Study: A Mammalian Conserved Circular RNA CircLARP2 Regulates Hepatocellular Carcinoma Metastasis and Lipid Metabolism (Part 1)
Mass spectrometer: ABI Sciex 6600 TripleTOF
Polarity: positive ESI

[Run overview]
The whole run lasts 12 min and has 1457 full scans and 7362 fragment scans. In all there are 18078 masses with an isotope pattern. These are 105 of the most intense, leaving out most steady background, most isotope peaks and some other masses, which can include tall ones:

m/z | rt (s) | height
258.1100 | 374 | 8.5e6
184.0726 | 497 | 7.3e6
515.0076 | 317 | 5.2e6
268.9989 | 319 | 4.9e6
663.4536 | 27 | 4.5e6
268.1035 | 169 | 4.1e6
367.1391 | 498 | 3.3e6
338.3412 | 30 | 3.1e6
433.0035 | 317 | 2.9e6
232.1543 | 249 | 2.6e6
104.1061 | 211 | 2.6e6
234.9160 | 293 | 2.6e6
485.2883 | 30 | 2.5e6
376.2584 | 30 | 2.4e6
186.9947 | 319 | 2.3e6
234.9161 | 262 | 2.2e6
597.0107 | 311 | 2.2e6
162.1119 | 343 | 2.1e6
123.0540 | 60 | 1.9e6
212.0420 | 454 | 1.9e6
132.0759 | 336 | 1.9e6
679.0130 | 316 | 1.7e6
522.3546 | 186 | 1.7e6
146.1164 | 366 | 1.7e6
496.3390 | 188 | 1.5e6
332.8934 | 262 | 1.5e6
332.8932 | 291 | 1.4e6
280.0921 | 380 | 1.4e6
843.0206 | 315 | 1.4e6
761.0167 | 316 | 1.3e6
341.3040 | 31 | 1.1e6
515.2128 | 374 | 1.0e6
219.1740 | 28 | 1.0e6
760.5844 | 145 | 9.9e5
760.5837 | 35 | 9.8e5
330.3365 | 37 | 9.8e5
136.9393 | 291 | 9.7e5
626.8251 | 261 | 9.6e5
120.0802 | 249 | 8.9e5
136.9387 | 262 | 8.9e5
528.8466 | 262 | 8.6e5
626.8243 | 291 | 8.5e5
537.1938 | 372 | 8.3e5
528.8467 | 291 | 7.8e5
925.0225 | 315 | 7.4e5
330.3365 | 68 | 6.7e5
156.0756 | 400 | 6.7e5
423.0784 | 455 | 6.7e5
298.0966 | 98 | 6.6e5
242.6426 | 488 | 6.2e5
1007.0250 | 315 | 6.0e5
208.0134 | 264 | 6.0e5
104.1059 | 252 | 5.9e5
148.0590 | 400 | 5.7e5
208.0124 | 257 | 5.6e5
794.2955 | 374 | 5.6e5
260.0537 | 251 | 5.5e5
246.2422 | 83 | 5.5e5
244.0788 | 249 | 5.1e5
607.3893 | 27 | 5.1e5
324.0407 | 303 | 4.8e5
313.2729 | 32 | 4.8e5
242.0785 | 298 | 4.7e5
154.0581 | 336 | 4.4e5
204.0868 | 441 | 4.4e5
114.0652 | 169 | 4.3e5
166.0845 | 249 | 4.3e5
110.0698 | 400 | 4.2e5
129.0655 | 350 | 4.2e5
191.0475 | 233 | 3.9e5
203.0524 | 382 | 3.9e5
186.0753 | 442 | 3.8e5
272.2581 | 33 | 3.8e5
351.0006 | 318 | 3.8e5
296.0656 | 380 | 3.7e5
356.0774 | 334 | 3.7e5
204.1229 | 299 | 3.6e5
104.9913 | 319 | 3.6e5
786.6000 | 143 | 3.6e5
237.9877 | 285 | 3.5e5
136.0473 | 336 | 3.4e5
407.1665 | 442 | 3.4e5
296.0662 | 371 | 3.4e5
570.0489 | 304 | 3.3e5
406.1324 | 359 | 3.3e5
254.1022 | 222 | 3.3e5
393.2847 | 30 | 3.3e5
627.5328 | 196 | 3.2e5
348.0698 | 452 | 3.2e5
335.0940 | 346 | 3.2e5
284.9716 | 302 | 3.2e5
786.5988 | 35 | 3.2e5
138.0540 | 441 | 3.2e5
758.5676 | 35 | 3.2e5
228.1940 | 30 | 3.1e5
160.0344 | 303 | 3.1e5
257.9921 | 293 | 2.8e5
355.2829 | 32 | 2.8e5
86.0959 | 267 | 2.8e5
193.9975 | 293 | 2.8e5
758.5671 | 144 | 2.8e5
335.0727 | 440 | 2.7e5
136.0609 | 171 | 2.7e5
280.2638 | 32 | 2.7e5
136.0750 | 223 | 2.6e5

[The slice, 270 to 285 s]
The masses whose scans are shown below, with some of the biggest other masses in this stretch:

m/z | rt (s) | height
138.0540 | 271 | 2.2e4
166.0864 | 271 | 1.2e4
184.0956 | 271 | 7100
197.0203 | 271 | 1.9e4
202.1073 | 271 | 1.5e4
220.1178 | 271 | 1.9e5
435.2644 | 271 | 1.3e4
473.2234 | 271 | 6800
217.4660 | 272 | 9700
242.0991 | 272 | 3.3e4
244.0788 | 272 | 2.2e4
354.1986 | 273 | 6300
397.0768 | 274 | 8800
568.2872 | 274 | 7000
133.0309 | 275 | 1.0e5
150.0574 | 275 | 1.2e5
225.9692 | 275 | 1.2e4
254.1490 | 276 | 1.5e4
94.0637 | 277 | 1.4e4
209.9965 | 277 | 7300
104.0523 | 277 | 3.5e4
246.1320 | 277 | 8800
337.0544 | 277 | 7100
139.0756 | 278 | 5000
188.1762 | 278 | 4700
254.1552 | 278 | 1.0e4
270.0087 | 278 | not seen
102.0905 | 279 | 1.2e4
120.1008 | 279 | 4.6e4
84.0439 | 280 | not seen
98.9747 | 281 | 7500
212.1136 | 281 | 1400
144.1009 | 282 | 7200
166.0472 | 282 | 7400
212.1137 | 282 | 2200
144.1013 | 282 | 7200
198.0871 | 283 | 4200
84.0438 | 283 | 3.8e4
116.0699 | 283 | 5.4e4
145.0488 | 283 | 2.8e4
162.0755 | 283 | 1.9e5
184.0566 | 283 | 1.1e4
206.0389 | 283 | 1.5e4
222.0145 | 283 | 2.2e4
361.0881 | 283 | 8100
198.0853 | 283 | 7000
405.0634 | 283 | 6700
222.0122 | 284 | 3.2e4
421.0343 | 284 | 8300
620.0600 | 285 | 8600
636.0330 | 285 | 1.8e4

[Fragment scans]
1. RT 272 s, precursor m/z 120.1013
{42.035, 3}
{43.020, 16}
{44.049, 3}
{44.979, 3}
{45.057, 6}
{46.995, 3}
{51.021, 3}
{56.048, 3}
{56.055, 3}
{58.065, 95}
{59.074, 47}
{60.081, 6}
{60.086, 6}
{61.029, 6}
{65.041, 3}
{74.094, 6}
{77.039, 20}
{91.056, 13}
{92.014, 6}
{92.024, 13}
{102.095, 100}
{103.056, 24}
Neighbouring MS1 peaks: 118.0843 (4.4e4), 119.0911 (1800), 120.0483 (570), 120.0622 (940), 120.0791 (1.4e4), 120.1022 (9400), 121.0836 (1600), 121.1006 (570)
Ion formula C5H14NO2+; adduct and structure open. A better scan would help confirm this. Much of the strong signal is not assigned to this ion. The spectrum may be mixed.

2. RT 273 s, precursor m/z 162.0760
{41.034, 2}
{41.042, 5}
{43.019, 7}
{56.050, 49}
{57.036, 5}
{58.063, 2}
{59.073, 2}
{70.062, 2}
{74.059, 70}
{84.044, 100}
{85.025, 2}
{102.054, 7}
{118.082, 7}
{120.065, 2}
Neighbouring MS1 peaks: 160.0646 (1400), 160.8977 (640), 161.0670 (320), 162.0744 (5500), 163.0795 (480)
Likely formula C6H11NO4 ([M+H]+, ion C6H12NO4+). (p = 0.94).
Possible structures for C6H11NO4 [M+H]+ (probability): Glutamic acid gamma methyl ester, COC(=O)CCC(N)C(=O)O (0.41); methyl glutamate, COC(=O)C(N)CCC(=O)O (0.06); not listed (0.53)
Peaks: 43.019 C2H3O+; 56.050 C3H6N+; 74.059 C3H8NO+ (loss of C3H4O3); 84.044 C4H6NO+ (loss of C2H6O3); 102.054 C4H8NO2+ (loss of C2H4O2)

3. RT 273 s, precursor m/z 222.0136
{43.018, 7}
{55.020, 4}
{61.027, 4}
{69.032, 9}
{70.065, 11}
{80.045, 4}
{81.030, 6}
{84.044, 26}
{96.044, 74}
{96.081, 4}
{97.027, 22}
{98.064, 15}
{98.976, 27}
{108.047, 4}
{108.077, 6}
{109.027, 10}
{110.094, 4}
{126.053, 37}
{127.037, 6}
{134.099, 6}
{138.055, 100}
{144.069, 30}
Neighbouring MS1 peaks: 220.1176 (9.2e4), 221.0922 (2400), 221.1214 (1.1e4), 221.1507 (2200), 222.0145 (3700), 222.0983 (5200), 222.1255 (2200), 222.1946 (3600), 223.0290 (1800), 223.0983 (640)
By mass alone: 70.065 C4H8N+, 43.018 C2H3O+. No confident formula. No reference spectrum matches. The spectrum may be mixed.

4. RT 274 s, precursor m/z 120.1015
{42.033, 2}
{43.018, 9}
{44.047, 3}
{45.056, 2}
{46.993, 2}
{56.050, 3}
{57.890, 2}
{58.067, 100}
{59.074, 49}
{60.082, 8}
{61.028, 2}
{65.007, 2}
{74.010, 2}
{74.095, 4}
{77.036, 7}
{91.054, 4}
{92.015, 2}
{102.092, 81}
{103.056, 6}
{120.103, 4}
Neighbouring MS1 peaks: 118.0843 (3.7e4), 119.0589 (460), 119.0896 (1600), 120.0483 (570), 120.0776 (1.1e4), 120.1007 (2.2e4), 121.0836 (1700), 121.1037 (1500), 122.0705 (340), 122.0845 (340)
Ion formula C5H14NO2+; adduct and structure open. (p = 1.00).
Peaks: 43.018 C2H3O+; 58.067 C3H8N+ (loss of C2H6O2); 60.082 C3H10N+ (loss of C2H4O2); 74.095 C4H12N+ (loss of CH2O2); 102.092 C5H12NO+ (loss of H2O); 120.103 precursor

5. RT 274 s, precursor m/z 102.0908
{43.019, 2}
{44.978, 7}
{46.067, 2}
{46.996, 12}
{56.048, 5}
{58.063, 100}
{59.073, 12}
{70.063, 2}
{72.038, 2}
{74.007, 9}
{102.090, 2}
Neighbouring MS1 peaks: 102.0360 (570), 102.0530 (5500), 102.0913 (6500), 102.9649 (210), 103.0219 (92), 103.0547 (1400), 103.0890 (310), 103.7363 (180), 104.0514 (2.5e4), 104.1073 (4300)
Ion formula C5H12NO+; adduct and structure open. Another ion of the same compound would help confirm this. Much of the strong signal is not assigned to this ion.

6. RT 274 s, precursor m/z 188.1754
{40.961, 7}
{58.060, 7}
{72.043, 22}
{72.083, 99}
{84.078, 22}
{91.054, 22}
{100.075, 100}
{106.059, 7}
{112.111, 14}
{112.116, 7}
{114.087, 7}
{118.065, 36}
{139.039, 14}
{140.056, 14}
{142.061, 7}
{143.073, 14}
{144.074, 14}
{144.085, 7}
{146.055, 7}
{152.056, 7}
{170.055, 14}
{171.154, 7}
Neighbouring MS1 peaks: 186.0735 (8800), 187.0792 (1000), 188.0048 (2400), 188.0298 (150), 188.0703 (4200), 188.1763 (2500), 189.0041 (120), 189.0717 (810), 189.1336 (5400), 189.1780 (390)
Likely formula C9H21N3O ([M+H]+, ion C9H22N3O+). Much of the strong signal is not assigned to this ion. The spectrum may be mixed.

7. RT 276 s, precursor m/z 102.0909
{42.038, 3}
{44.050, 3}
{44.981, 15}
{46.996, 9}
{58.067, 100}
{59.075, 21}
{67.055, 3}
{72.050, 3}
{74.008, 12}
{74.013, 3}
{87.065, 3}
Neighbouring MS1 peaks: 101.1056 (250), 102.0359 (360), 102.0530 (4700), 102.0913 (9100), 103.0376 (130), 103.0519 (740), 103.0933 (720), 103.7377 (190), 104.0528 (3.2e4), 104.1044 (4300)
Best ion formula, uncertain: C5H12NO+. (p = 0.82).
Possible structures for C5H11NO [M+H]+ (probability): N-Methylmorpholine, CN1CCOCC1 (0.10); not listed (0.90)
Peaks: 58.067 C3H8N+ (loss of C2H4O)

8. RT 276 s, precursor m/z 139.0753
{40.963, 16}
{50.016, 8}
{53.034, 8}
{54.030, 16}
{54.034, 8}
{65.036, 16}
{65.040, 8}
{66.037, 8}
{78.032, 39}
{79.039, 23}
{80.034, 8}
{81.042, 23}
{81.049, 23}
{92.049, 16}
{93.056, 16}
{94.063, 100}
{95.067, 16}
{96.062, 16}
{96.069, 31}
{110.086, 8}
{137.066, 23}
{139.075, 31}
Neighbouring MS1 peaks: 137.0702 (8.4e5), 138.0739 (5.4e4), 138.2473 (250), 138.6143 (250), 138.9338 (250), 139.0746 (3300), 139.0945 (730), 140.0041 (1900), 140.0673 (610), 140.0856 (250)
Mass differences fit HNCO to 96.069. No confident formula. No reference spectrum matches. The spectrum may be mixed.

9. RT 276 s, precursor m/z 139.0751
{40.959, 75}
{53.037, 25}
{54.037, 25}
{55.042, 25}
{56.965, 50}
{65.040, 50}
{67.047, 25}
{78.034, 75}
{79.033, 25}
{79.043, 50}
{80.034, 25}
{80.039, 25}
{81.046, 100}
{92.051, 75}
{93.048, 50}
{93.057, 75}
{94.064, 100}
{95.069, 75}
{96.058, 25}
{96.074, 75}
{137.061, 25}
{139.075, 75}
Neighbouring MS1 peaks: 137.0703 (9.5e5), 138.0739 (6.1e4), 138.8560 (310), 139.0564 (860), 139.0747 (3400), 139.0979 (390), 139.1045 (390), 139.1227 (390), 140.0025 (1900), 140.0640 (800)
By mass alone: 81.046 C4H5N2+, 78.034 C5H4N+. No confident formula. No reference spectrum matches. The spectrum may be mixed.

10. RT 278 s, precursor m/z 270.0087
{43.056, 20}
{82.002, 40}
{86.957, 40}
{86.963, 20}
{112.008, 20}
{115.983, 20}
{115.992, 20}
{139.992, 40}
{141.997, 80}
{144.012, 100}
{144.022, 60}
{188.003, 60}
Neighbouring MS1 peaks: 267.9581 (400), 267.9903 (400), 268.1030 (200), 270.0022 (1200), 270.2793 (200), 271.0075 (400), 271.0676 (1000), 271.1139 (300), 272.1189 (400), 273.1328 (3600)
Formula candidates: C10H9ClN3O2S+, score 0.50. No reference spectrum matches.

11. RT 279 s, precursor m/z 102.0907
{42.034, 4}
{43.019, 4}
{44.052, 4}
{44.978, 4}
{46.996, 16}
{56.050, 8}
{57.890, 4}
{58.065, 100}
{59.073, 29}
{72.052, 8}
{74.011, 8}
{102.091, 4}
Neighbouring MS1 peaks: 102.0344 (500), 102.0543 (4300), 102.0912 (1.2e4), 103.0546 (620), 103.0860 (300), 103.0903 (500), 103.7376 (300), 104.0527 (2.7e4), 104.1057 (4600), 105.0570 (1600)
Best ion formula, uncertain: C5H12NO+. (p = 0.82).
Possible structures for C5H11NO [M+H]+ (probability): N-Methylmorpholine, CN1CCOCC1 (0.10); not listed (0.90)
Peaks: 42.034 C2H4N+ (loss of C3H8O); 43.019 C2H3O+ (loss of C3H9N); 56.050 C3H6N+ (loss of C2H6O); 58.065 C3H8N+ (loss of C2H4O); 102.091 precursor

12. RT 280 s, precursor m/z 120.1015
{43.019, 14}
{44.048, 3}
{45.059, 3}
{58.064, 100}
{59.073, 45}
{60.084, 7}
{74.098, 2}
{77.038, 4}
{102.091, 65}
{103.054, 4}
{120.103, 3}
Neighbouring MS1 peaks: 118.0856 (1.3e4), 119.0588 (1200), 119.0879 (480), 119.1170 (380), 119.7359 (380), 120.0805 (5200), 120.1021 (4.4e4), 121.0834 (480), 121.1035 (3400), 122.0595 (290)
Ion formula C5H14NO2+; adduct and structure open. (p = 1.00).
Possible structures for C5H13NO2 [M+H]+ (probability): 1-hydroxy-2-(trimethylazaniumyl)ethanolate, C[N+](C)(C)CC([O-])O (0.31); not listed (0.69)
Peaks: 43.019 C2H3O+; 58.064 C3H8N+ (loss of C2H6O2); 102.091 C5H12NO+ (loss of H2O); 120.103 precursor

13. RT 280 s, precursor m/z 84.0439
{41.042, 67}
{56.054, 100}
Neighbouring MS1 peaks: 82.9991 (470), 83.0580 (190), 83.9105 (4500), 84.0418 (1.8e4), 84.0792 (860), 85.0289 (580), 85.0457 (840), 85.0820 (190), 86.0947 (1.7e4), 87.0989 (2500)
Ion formula C4H6NO+; adduct and structure open. Possibly formed in the source. Much of the strong signal is not assigned to this ion.

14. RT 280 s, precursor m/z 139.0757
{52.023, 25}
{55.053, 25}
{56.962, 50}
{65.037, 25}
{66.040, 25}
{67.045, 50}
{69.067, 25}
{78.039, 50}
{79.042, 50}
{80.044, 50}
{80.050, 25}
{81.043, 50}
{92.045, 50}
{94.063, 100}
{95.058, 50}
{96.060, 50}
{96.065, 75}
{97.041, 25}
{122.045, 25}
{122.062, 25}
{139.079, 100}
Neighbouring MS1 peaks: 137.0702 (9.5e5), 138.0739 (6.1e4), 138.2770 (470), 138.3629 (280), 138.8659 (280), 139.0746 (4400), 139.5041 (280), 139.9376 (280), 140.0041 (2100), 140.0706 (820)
By mass alone: 97.041 C4H5N2O+, 80.050 C5H6N+, 55.053 C4H7+. No confident formula. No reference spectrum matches.

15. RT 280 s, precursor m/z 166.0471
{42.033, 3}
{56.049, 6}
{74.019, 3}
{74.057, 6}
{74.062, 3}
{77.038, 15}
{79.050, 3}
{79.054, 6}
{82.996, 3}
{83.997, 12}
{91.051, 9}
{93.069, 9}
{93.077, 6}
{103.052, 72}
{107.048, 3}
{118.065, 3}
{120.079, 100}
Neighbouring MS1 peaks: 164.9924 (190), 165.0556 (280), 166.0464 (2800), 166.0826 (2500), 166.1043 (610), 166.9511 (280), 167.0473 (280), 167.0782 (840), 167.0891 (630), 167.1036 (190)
Best ion formula, uncertain: C6H9NNaO3+. Another ion of the same compound would help confirm this. Much of the strong signal is not assigned to this ion. The spectrum may be mixed.

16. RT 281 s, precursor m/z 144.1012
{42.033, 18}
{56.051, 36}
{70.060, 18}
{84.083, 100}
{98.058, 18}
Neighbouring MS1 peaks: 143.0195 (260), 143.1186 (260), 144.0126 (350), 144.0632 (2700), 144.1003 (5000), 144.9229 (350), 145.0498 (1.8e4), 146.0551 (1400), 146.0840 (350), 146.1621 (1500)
Ion formula C7H14NO2+; adduct and structure open. Much of the strong signal is not assigned to this ion.

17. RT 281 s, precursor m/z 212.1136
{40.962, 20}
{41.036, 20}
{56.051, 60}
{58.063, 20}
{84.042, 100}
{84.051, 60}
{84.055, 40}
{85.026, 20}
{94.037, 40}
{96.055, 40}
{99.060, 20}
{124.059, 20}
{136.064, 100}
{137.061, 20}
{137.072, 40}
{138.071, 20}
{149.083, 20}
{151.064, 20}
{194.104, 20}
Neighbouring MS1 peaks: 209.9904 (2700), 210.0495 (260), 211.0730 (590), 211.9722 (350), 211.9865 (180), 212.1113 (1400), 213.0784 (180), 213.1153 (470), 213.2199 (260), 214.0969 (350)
Mass differences fit H2O to 194.104. By mass alone: 56.051 C3H6N+. No confident formula. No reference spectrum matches.

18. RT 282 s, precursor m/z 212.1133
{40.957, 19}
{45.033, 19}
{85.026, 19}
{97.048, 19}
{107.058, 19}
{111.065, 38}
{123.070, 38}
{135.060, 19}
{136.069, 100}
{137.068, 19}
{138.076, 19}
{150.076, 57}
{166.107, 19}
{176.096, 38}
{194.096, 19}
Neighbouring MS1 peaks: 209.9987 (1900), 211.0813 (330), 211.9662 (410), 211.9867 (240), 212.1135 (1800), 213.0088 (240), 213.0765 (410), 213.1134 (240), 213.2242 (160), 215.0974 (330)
Mass differences fit CH2O2 to 166.107. By mass alone: 45.033 C2H5O+. No confident formula. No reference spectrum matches.

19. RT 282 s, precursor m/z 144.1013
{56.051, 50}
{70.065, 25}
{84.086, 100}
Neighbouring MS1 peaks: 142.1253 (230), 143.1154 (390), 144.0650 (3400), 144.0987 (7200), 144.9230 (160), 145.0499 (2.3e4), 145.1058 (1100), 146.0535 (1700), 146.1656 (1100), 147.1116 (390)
Best ion formula, uncertain: C7H14NO2+.

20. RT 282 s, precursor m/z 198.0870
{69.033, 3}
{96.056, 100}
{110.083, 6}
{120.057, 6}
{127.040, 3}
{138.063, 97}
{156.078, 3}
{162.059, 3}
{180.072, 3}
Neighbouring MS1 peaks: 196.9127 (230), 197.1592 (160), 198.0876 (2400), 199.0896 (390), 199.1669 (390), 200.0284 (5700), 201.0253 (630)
Likely formula C8H11N3O3 ([M+H]+, ion C8H12N3O3+). (p = 0.99).
Possible structures for C8H11N3O3 [M+H]+ (probability): 3-(2-acetamido-1H-imidazol-5-yl)propanoic acid, CC(=O)Nc1ncc(CCC(=O)O)[nH]1 (0.19); CC(=O)Nc1nc[nH]c1CCC(=O)O (in silico) (0.03); not listed (0.78)
Peaks: 96.056 C4H6N3+

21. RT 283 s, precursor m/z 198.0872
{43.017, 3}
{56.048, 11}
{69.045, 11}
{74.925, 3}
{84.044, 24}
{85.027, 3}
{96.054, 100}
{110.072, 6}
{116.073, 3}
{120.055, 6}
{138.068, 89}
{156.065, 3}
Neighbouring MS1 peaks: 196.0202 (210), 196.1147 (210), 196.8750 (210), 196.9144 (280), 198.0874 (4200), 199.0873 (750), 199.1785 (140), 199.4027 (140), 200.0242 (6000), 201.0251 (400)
Likely formula C8H11N3O3 ([M+H]+, ion C8H12N3O3+).

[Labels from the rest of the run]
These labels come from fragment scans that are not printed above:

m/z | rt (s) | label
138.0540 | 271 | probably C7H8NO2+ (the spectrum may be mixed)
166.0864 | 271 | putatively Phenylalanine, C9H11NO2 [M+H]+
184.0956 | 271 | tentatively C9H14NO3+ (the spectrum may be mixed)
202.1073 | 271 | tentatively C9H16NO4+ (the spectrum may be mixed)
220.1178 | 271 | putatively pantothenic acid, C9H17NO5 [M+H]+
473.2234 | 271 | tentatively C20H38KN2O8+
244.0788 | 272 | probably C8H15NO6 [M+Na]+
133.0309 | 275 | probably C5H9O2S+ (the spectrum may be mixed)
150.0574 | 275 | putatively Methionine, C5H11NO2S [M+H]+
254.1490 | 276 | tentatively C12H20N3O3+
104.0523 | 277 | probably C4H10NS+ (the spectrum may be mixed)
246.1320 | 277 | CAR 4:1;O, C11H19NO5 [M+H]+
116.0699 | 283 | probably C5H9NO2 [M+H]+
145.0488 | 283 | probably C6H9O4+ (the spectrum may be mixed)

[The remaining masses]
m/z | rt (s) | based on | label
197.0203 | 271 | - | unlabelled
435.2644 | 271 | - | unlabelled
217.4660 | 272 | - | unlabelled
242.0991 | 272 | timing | probably [M+Na]+ of the molecule that gives 220.1178 (putatively pantothenic acid)
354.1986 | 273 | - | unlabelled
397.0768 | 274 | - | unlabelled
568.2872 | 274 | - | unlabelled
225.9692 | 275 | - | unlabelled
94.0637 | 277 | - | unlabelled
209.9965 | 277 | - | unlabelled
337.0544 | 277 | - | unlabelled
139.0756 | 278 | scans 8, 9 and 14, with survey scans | probably an isotope peak of 137.0702
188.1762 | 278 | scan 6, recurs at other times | probably C9H21N3O [M+H]+ (the spectrum may be mixed) (perhaps background, or a peak's tail)
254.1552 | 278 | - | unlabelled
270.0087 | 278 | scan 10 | unlabelled
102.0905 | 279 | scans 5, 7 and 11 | probably C5H12NO+ (the spectrum may be mixed)
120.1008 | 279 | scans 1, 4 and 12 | probably C5H14NO2+ (the spectrum may be mixed)
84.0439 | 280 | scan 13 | probably C4H6NO+ (the spectrum may be mixed) (not in the survey scan, so doubtful)
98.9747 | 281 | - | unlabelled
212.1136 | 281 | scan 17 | unlabelled
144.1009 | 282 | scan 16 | probably C7H14NO2+ (the spectrum may be mixed)
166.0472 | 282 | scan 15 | tentatively C6H9NNaO3+ (the spectrum may be mixed)
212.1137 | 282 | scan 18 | unlabelled
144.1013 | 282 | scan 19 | tentatively C7H14NO2+
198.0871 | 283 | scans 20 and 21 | probably C8H11N3O3 [M+H]+
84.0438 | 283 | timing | probably an in-source fragment of the molecule that gives 162.0755 (C6H11NO4)
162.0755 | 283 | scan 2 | probably C6H11NO4 [M+H]+
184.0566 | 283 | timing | probably [M+Na]+ of the molecule that gives 162.0755 (C6H11NO4)
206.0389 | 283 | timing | probably [M+2Na-H]+ of the molecule that gives 162.0755 (C6H11NO4)
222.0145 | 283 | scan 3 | unlabelled
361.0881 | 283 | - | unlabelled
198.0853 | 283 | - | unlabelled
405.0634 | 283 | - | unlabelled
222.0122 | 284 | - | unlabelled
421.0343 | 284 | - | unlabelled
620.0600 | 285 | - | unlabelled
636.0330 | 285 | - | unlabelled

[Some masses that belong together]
- At 271 s, 2 masses probably come from one molecule, putatively pantothenic acid (C9H17NO5): 220.1178 [M+H]+ and 242.0991 [M+Na]+.
- At 283 s, 4 masses probably come from one molecule, C6H11NO4: 162.0755 [M+H]+, 184.0566 [M+Na]+, 206.0389 [M+2Na-H]+ and 84.0438 fragment.